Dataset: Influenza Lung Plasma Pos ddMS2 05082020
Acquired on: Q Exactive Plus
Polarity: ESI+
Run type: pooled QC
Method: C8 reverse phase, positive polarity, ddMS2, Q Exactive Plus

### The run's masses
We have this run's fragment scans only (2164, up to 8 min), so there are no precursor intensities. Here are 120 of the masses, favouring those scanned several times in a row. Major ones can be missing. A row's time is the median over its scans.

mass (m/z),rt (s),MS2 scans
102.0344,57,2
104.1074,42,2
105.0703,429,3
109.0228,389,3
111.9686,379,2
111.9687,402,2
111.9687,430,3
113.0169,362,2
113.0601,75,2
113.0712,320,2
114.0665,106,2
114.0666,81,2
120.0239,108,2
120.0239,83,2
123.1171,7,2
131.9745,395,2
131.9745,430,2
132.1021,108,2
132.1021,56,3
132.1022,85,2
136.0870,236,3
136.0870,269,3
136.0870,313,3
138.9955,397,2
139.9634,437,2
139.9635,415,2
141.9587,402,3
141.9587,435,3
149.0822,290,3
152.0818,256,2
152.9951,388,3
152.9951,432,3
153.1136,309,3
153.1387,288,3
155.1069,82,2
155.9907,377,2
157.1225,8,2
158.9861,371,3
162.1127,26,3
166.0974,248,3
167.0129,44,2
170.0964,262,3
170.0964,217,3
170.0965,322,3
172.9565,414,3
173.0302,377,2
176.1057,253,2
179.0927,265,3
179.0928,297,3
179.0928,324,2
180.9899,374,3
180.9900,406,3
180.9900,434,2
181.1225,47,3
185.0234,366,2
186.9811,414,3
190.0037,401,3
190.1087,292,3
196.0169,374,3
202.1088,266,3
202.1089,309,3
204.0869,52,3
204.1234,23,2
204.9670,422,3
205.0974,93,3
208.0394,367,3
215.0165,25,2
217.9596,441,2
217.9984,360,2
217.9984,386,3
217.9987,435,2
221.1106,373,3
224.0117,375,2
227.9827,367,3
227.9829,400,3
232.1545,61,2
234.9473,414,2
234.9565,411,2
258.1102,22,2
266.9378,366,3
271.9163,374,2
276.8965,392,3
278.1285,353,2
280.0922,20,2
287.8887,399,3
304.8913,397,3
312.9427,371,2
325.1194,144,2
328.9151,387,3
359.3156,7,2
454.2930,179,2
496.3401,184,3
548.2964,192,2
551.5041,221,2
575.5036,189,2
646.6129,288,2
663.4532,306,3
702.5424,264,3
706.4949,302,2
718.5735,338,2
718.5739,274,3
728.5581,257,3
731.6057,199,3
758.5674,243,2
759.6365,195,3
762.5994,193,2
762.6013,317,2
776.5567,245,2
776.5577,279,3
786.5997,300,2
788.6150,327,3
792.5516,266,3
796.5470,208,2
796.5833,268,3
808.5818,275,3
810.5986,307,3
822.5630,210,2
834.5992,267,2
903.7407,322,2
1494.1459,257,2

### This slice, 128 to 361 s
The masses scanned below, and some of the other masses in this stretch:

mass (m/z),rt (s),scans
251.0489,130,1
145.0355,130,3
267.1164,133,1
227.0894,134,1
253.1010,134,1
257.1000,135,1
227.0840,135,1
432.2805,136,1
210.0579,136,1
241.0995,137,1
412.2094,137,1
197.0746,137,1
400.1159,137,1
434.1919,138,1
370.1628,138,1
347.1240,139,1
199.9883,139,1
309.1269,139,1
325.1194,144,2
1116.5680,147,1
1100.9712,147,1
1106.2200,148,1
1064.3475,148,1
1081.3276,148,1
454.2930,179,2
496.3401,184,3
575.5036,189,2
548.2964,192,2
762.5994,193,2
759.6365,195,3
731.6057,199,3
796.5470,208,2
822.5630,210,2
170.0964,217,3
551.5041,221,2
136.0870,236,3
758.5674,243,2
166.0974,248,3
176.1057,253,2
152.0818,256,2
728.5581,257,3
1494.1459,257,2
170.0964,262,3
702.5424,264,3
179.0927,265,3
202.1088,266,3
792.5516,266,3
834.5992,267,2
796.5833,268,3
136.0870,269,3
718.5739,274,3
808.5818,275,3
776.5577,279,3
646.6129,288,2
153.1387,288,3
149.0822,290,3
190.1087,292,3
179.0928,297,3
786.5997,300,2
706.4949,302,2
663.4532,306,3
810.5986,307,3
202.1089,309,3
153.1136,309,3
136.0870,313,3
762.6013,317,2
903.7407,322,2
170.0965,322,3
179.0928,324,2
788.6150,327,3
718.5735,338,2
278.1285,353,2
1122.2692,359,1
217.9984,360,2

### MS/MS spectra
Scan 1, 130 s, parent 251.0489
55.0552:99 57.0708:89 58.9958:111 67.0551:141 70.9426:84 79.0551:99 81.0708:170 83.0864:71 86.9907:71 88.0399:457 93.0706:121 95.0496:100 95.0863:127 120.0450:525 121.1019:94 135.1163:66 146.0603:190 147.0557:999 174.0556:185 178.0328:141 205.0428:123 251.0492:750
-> Ion C11H11N2O3S+, likely [M+H]+ of C11H10N2O3S; structure open. This scan alone may not settle the call. Estimated probability 0.89.
Peak assignments:
- 55.0552 C4H7+ (loss of C7H4N2O3S)
- 58.9958 C2H3S+ (loss of C9H8N2O3)
- 67.0551 C5H7+ (loss of C6H4N2O3S)
- 79.0551 C6H7+ (loss of C5H4N2O3S)
- 86.9907 C3H3OS+ (loss of C8H8N2O2)
- 88.0399 C3H6NO2+ (loss of C8H5NOS)
- 93.0706 C7H9+ (loss of C4H2N2O3S)
- 95.0496 C6H7O+ (loss of C5H4N2O2S)
- 120.0450 C7H6NO+ (loss of C4H5NO2S)
- 146.0603 C9H8NO+ (loss of C2H3NO2S)
- 147.0557 C8H7N2O+ (loss of C3H4O2S)
- 174.0556 C10H8NO2+ (loss of CH3NOS)
- 178.0328 C9H8NOS+ (loss of C2H3NO2)
- 251.0492 C11H11N2O3S+ precursor
Ranked candidates for C11H10N2O3S [M+H]+:
- O=C(O)C1CSC2(N1)C(=O)Nc1ccccc12 (0.21)
- O=C(O)C1CSC2Nc3ccccc3C(=O)N21 (in silico) (0.07)
- other (0.72)

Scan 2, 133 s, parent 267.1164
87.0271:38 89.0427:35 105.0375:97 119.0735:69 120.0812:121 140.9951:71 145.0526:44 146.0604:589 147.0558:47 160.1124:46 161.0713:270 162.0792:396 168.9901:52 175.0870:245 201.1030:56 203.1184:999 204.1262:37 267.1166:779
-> Ion C13H19N2O2S+, likely [M+H]+ of C13H18N2O2S; structure open. This scan alone may not settle the call. Estimated probability 0.70.
Peak assignments:
- 105.0375 C4H9OS+ (loss of C9H10N2O)
- 120.0812 C8H10N+ (loss of C5H9NO2S)
- 146.0604 C9H8NO+ (loss of C4H11NOS)
- 147.0558 C8H7N2O+ (loss of C5H12OS)
- 160.1124 C11H14N+ (loss of C2H5NO2S)
- 161.0713 C9H9N2O+ (loss of C4H10OS)
- 162.0792 C9H10N2O+•
- 175.0870 C10H11N2O+ (loss of C3H8OS)
- 201.1030 C12H13N2O+
- 203.1184 C12H15N2O+ (loss of CH4OS)
- 267.1166 C13H19N2O2S+ precursor

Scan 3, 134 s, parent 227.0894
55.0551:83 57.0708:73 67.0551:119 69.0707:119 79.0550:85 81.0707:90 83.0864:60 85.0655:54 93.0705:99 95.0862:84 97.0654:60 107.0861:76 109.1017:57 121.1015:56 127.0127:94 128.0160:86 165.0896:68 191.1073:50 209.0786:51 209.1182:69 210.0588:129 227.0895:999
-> Fragments with one fitting formula: 97.0654 C6H9O+, 95.0862 C7H11+, 85.0655 C5H9O+, 83.0864 C6H11+, 81.0707 C6H9+, 69.0707 C5H9+, 67.0551 C5H7+, 57.0708 C4H9+, 55.0551 C4H7+.

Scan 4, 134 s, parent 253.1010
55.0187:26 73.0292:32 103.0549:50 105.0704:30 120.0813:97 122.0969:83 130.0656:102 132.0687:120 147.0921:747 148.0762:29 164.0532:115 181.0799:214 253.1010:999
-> Ion C12H17N2O2S+, likely [M+H]+ of C12H16N2O2S; structure open. Estimated probability 0.89.
Peak assignments:
- 73.0292 C3H5O2+ (loss of C9H12N2S)
- 103.0549 C8H7+ (loss of C4H10N2O2S)
- 120.0813 C8H10N+ (loss of C4H7NO2S)
- 122.0969 C8H12N+ (loss of C4H5NO2S)
- 130.0656 C9H8N+ (loss of C3H9NO2S)
- 132.0687 C8H8N2+•
- 147.0921 C9H11N2+ (loss of C3H6O2S)
- 164.0532 C9H10NS+ (loss of C3H7NO2)
- 181.0799 C9H13N2S+ (loss of C3H4O2)
- 253.1010 C12H17N2O2S+ precursor
Ranked candidates for C12H16N2O2S [M+H]+:
- Cc1cccc(C)c1N=C(N)SCCC(=O)O (in silico) (0.17)
- other (0.83)

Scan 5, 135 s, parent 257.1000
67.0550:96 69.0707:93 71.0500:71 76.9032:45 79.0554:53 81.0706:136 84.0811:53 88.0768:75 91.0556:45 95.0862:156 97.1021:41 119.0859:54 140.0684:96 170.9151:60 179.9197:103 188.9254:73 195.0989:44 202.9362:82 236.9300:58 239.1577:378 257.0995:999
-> Fragments with one fitting formula: 119.0859 C9H11+, 97.1021 C7H13+, 95.0862 C7H11+, 88.0768 C4H10NO+, 84.0811 C5H10N+, 81.0706 C6H9+, 79.0554 C6H7+, 71.0500 C4H7O+, 69.0707 C5H9+, 67.0550 C5H7+.

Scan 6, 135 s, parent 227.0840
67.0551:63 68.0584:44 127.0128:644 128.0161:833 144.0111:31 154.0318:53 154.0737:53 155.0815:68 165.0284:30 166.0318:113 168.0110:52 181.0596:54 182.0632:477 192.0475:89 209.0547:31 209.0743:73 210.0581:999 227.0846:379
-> Reads as iron adduct ion (FeC9H19N2O+). Estimated probability 0.84.

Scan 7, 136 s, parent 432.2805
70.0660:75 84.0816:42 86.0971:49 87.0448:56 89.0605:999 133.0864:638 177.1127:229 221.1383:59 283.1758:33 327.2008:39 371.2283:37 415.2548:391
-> [M+NH4]+ of C18H38O10, probably Nonaethylene glycol, OCCOCCOCCOCCOCCOCCOCCOCCOCCO. Estimated probability 0.87.
Peak assignments:
- 87.0448 C4H7O2+
- 89.0605 C4H9O2+ (piece *CCOCCO)
- 133.0864 C6H13O3+ (piece *CCOCCOCCO)
- 177.1127 C8H17O4+ (piece *CCOCCOCCOCCO)
- 415.2548 C18H39O10+ (loss of NH3)
Ranked candidates for C18H38O10 [M+NH4]+:
- Nonaethylene glycol, OCCOCCOCCOCCOCCOCCOCCOCCOCCO (0.87)
- other (0.13)

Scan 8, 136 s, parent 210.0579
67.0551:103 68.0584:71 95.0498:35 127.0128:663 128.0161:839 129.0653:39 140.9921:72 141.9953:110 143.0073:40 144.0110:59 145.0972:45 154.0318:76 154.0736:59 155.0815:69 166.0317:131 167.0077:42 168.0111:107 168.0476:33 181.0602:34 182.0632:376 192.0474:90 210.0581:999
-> Reads as iron adduct ion (FeC9H16NO+). Estimated probability 0.92.

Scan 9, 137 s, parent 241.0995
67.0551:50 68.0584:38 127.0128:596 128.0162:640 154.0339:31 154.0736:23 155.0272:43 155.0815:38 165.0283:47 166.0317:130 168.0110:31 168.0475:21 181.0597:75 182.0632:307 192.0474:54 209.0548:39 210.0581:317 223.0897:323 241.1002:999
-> Reads as iron adduct ion (FeC10H21N2O+). Estimated probability 0.90.

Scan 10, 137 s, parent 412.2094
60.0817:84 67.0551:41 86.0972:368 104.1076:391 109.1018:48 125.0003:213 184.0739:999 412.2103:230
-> A weak lead: LPC 9:1;O, C17H34NO8P, [M+H]+. Estimated probability 0.76.
Peak assignments:
- 60.0817 C3H10N+
- 67.0551 C5H7+
- 86.0972 C5H12N+
- 104.1076 C5H14NO+
- 109.1018 C8H13+
- 125.0003 C2H6O4P+
- 184.0739 C5H15NO4P+
- 412.2103 C17H35NO8P+ precursor

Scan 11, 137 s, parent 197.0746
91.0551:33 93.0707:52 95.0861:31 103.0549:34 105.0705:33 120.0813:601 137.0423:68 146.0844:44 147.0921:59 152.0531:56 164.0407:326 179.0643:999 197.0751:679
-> Tentative formulas, best first: C9H13N2OS+, score 0.83. Top candidate: [M+H]+ of C9H12N2OS. Under C9H13N2OS+: assigned product ions: 179.0643 C9H11N2S+, 152.0531 C8H10NS+, 147.0921 C9H11N2+, 137.0423 C8H9S+, 120.0813 C8H10N+, 93.0707 C7H9+. Precursor loses H2O to 179.0643.

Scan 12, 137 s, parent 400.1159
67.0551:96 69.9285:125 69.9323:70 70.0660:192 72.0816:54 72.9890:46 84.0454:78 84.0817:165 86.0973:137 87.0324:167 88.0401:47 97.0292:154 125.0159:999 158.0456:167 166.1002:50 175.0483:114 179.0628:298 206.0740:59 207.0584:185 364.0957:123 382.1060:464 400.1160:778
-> Tentative composition C18H23ClNO7+. Estimated probability 0.66.
Peak assignments:
- 67.0551 C5H7+
- 70.0660 C4H8N+
- 72.0816 C4H10N+
- 84.0454 C4H6NO+
- 84.0817 C5H10N+
- 86.0973 C5H12N+
- 88.0401 C3H6NO2+
- 97.0292 C5H5O2+
- 125.0159 C7H6Cl+
- 158.0456 C6H8NO4+
- 166.1002 C7H17ClNO+
- 179.0628 C11H12Cl+
- 206.0740 C12H13ClN+ (loss of C6H10O7)
- 207.0584 C12H12ClO+ (loss of C6H11NO6)
- 364.0957 C18H19ClNO5+ (loss of 2 H2O)
- 382.1060 C18H21ClNO6+ (loss of H2O)
- 400.1160 C18H23ClNO7+ precursor
Ranked candidates for C18H22ClNO7 [M+H]+:
- O=C(NC1(c2ccccc2Cl)CCCCC1=O)C1OC(O)C(O)C(O)C1O (in silico) (0.08)
- O=C(O)C1OC(NC2(c3ccccc3Cl)CCCCC2=O)C(O)C(O)C1O (in silico) (0.03)
- other (0.89)

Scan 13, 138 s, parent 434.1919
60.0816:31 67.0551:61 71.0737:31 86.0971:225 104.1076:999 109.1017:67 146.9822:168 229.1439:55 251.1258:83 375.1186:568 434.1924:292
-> Appears at about the same time as scan 10, and together they fit one molecule, C17H34NO8P, as [M+H]+ there and [M+Na]+ here. A weak lead: LPC 9:1;O, C17H34NO8P, [M+Na]+. Estimated probability 0.51.
Peak assignments:
- 67.0551 C5H7+
- 86.0971 C5H12N+
- 104.1076 C5H14NO+
- 109.1017 C8H13+
- 146.9822 C2H5NaO4P+
- 229.1439 C12H21O4+
- 251.1258 C12H20NaO4+ (loss of C5H14NO4P)
- 375.1186 C14H25NaO8P+ (loss of C3H9N)
- 434.1924 C17H34NNaO8P+ precursor

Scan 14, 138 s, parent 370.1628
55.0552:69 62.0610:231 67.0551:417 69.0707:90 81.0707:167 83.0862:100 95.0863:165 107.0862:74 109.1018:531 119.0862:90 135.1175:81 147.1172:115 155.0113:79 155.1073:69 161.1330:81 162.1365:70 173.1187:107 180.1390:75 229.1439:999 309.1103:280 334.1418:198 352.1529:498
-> A weak lead: LPE 9:1;O, C14H28NO8P, [M+H]+. Estimated probability 0.91.
Peak assignments:
- 55.0552 C4H7+
- 62.0610 C2H8NO+
- 67.0551 C5H7+
- 69.0707 C5H9+
- 81.0707 C6H9+
- 83.0862 C6H11+
- 95.0863 C7H11+
- 107.0862 C8H11+
- 109.1018 C8H13+
- 119.0862 C9H11+
- 135.1175 C10H15+
- 147.1172 C11H15+
- 155.0113 C3H8O5P+
- 155.1073 C9H15O2+
- 161.1330 C12H17+
- 173.1187 C9H17O3+ (loss of C5H12NO5P)
- 180.1390 C11H18NO+
- 229.1439 C12H21O4+ (loss of C2H8NO4P)
- 352.1529 C14H27NO7P+ (loss of H2O)

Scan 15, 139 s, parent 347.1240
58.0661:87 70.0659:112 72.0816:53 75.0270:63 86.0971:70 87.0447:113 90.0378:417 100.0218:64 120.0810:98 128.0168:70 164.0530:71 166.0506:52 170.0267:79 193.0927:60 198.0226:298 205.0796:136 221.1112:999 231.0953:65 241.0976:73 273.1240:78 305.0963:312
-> Tentative composition C17H19N2O6+. This scan alone may not settle the call.

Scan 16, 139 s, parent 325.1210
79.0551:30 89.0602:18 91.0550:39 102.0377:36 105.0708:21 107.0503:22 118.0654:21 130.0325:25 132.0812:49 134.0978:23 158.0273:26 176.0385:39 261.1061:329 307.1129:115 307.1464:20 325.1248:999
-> Tentative formulas, best first: C15H21N2O4S+, score 0.44. Precursor loses H2O to 307.1129, CH2O2 + H2O to 261.1061. Fragments with one fitting formula: 134.0978 C9H12N+, 132.0812 C9H10N+, 118.0654 C8H8N+, 107.0503 C7H7O+, 105.0708 C8H9+, 91.0550 C7H7+, 89.0602 C4H9O2+, 79.0551 C6H7+.

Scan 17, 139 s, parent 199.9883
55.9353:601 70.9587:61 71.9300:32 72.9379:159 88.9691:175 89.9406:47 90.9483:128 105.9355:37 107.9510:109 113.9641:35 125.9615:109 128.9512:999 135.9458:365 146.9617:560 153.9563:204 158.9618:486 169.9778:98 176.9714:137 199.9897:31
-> Likely inorganic or metal-containing ion. Estimated probability 0.80.

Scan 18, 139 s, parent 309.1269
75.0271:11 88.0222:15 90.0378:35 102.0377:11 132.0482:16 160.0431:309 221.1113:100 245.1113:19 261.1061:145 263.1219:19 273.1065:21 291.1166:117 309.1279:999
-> Tentative composition C15H21N2O3S+. Estimated probability 0.59.
Peak assignments:
- 88.0222 C3H6NS+
- 90.0378 C3H8NS+
- 132.0482 C5H10NOS+ (loss of C10H11NO2)
- 160.0431 C6H10NO2S+ (loss of C9H11NO)
- 221.1113 C12H17N2S+ (loss of C3H4O3)
- 245.1113 C14H17N2S+ (loss of CH2O2 + H2O)
- 261.1061 C14H17N2OS+ (loss of CH4O2)
- 263.1219 C14H19N2OS+ (loss of CH2O2)
- 273.1065 C15H17N2OS+ (loss of 2 H2O)
- 309.1279 C15H21N2O3S+ precursor

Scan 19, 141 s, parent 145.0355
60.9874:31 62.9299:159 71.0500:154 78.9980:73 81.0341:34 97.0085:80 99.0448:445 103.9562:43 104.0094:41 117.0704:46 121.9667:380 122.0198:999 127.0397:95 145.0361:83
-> Unknown.

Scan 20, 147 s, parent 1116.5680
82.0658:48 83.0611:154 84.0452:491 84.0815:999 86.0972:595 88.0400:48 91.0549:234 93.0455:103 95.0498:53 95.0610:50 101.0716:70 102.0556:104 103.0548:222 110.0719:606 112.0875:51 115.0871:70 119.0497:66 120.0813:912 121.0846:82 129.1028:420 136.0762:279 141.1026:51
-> Fragments with one fitting formula: 136.0762 C8H10NO+, 129.1028 C6H13N2O+, 120.0813 C8H10N+, 115.0871 C5H11N2O+, 112.0875 C5H10N3+, 110.0719 C5H8N3+, 103.0548 C8H7+, 102.0556 C4H8NO2+, 101.0716 C4H9N2O+, 95.0610 C5H7N2+, 95.0498 C6H7O+, 93.0455 C5H5N2+, 91.0549 C7H7+, 86.0972 C5H12N+, 84.0815 C5H10N+, 84.0452 C4H6NO+, 83.0611 C4H7N2+. Possible markers: 136.0762 (tyrosine immonium), 120.0813 (phenylalanine immonium), 110.0719 (histidine immonium).

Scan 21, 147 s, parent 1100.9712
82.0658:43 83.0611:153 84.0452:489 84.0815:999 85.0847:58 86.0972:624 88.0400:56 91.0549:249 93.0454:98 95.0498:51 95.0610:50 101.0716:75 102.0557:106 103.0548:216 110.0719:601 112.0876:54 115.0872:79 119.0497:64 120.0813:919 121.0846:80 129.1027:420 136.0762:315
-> Fragments with one fitting formula: 136.0762 C8H10NO+, 129.1027 C6H13N2O+, 120.0813 C8H10N+, 115.0872 C5H11N2O+, 112.0876 C5H10N3+, 110.0719 C5H8N3+, 103.0548 C8H7+, 102.0557 C4H8NO2+, 101.0716 C4H9N2O+, 95.0498 C6H7O+, 93.0454 C5H5N2+, 91.0549 C7H7+, 88.0400 C3H6NO2+, 86.0972 C5H12N+, 84.0815 C5H10N+, 84.0452 C4H6NO+, 83.0611 C4H7N2+. Possible markers: 136.0762 (tyrosine immonium), 120.0813 (phenylalanine immonium), 110.0719 (histidine immonium).

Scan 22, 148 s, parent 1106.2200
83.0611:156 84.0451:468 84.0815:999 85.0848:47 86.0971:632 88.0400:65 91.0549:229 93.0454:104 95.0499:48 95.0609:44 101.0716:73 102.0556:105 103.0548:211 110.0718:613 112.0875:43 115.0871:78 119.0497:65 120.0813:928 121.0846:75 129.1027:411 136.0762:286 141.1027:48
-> Fragments with one fitting formula: 120.0813 C8H10N+, 115.0871 C5H11N2O+, 110.0718 C5H8N3+, 103.0548 C8H7+, 102.0556 C4H8NO2+, 101.0716 C4H9N2O+, 93.0454 C5H5N2+, 91.0549 C7H7+, 88.0400 C3H6NO2+, 86.0971 C5H12N+, 84.0815 C5H10N+, 84.0451 C4H6NO+, 83.0611 C4H7N2+. Possible markers: 120.0813 (phenylalanine immonium), 110.0718 (histidine immonium), 91.0549 (benzyl or tropylium).

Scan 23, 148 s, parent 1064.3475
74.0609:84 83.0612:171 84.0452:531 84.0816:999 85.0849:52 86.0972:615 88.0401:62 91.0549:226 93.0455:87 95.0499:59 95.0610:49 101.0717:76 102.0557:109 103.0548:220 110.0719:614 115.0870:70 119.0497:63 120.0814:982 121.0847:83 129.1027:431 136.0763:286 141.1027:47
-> Fragments with one fitting formula: 136.0763 C8H10NO+, 129.1027 C6H13N2O+, 120.0814 C8H10N+, 115.0870 C5H11N2O+, 110.0719 C5H8N3+, 103.0548 C8H7+, 102.0557 C4H8NO2+, 101.0717 C4H9N2O+, 95.0499 C6H7O+, 93.0455 C5H5N2+, 91.0549 C7H7+, 88.0401 C3H6NO2+, 86.0972 C5H12N+, 84.0816 C5H10N+, 84.0452 C4H6NO+, 83.0612 C4H7N2+, 74.0609 C3H8NO+. Possible markers: 136.0763 (tyrosine immonium), 120.0814 (phenylalanine immonium), 110.0719 (histidine immonium).

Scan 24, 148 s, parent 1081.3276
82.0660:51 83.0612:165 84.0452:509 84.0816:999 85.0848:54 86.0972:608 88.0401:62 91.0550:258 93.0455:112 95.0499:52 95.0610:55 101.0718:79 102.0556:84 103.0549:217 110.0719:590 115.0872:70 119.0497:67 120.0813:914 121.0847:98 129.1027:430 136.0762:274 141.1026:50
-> Fragments with one fitting formula: 129.1027 C6H13N2O+, 120.0813 C8H10N+, 115.0872 C5H11N2O+, 110.0719 C5H8N3+, 103.0549 C8H7+, 102.0556 C4H8NO2+, 101.0718 C4H9N2O+, 95.0610 C5H7N2+, 95.0499 C6H7O+, 93.0455 C5H5N2+, 91.0550 C7H7+, 88.0401 C3H6NO2+, 86.0972 C5H12N+, 84.0816 C5H10N+, 84.0452 C4H6NO+, 83.0612 C4H7N2+, 82.0660 C5H8N+. Possible markers: 120.0813 (phenylalanine immonium), 110.0719 (histidine immonium), 91.0550 (benzyl or tropylium).

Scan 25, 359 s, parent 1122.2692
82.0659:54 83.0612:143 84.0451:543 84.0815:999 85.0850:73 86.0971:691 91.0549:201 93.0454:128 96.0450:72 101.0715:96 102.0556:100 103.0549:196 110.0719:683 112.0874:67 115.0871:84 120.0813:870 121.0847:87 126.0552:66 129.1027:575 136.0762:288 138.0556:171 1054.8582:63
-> Fragments with one fitting formula: 138.0556 C7H8NO2+, 136.0762 C8H10NO+, 120.0813 C8H10N+, 115.0871 C5H11N2O+, 112.0874 C5H10N3+, 110.0719 C5H8N3+, 103.0549 C8H7+, 102.0556 C4H8NO2+, 101.0715 C4H9N2O+, 96.0450 C5H6NO+, 93.0454 C5H5N2+, 91.0549 C7H7+, 86.0971 C5H12N+, 84.0815 C5H10N+, 84.0451 C4H6NO+, 83.0612 C4H7N2+, 82.0659 C5H8N+. Possible markers: 136.0762 (tyrosine immonium), 120.0813 (phenylalanine immonium), 110.0719 (histidine immonium).

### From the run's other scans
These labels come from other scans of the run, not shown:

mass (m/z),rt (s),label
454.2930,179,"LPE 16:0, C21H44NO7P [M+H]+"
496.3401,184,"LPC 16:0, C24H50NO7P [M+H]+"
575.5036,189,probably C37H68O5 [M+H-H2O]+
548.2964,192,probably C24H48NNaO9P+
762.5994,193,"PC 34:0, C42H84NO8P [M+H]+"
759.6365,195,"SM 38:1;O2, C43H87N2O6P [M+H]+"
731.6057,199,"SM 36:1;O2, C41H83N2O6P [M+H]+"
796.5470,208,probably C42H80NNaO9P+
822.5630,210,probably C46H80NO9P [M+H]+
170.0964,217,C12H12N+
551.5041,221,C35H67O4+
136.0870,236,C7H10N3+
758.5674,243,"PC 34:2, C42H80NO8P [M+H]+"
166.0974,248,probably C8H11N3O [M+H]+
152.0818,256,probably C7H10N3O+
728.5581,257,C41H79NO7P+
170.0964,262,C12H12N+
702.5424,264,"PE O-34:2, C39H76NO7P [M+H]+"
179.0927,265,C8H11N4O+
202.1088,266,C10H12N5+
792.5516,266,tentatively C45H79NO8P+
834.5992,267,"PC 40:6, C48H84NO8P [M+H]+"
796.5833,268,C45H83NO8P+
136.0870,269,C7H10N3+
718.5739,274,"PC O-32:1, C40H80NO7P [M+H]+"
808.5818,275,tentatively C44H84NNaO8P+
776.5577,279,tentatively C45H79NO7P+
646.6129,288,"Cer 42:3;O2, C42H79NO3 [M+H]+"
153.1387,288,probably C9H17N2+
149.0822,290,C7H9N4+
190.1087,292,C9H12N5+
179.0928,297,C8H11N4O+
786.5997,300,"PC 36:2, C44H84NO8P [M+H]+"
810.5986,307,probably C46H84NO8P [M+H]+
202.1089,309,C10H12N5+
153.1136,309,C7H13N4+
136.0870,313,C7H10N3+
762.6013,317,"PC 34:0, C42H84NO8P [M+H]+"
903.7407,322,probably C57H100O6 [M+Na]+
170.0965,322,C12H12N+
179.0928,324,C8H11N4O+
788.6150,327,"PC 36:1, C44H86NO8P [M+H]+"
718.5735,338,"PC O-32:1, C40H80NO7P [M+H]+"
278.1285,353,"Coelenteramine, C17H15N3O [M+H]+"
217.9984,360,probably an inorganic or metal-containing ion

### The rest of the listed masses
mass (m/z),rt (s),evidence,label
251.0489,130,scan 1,probably C11H10N2O3S [M+H]+
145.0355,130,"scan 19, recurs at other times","no label (perhaps background, or a peak's tail)"
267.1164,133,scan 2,probably C13H18N2O2S [M+H]+
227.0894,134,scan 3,no label
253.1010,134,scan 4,probably C12H16N2O2S [M+H]+
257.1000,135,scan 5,no label
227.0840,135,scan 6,probably an iron adduct ion
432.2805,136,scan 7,"likely Nonaethylene glycol, C18H38O10 [M+NH4]+, usually a lab contaminant"
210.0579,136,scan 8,probably an iron adduct ion
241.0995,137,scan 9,probably an iron adduct ion
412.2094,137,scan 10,"tentatively LPC 9:1;O, C17H34NO8P [M+H]+"
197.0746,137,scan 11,no label
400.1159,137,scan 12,tentatively C18H23ClNO7+
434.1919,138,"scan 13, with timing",probably [M+Na]+ of the molecule that gives 412.2094 (tentatively LPC 9:1;O)
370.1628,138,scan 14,"tentatively LPE 9:1;O, C14H28NO8P [M+H]+"
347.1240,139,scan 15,tentatively C17H19N2O6+
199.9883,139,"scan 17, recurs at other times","probably an inorganic or metal-containing ion (perhaps background, or a peak's tail)"
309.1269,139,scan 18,tentatively C15H21N2O3S+
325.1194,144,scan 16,no label
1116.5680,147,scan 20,no label
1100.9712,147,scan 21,no label
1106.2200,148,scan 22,no label
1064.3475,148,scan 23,no label
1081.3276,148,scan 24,no label
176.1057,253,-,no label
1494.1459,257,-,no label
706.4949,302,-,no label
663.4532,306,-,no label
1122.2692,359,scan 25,no label

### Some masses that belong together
- At 137 s, 2 masses probably come from one molecule, tentatively LPC 9:1;O (C17H34NO8P): 412.2094 [M+H]+ and 434.1919 [M+Na]+.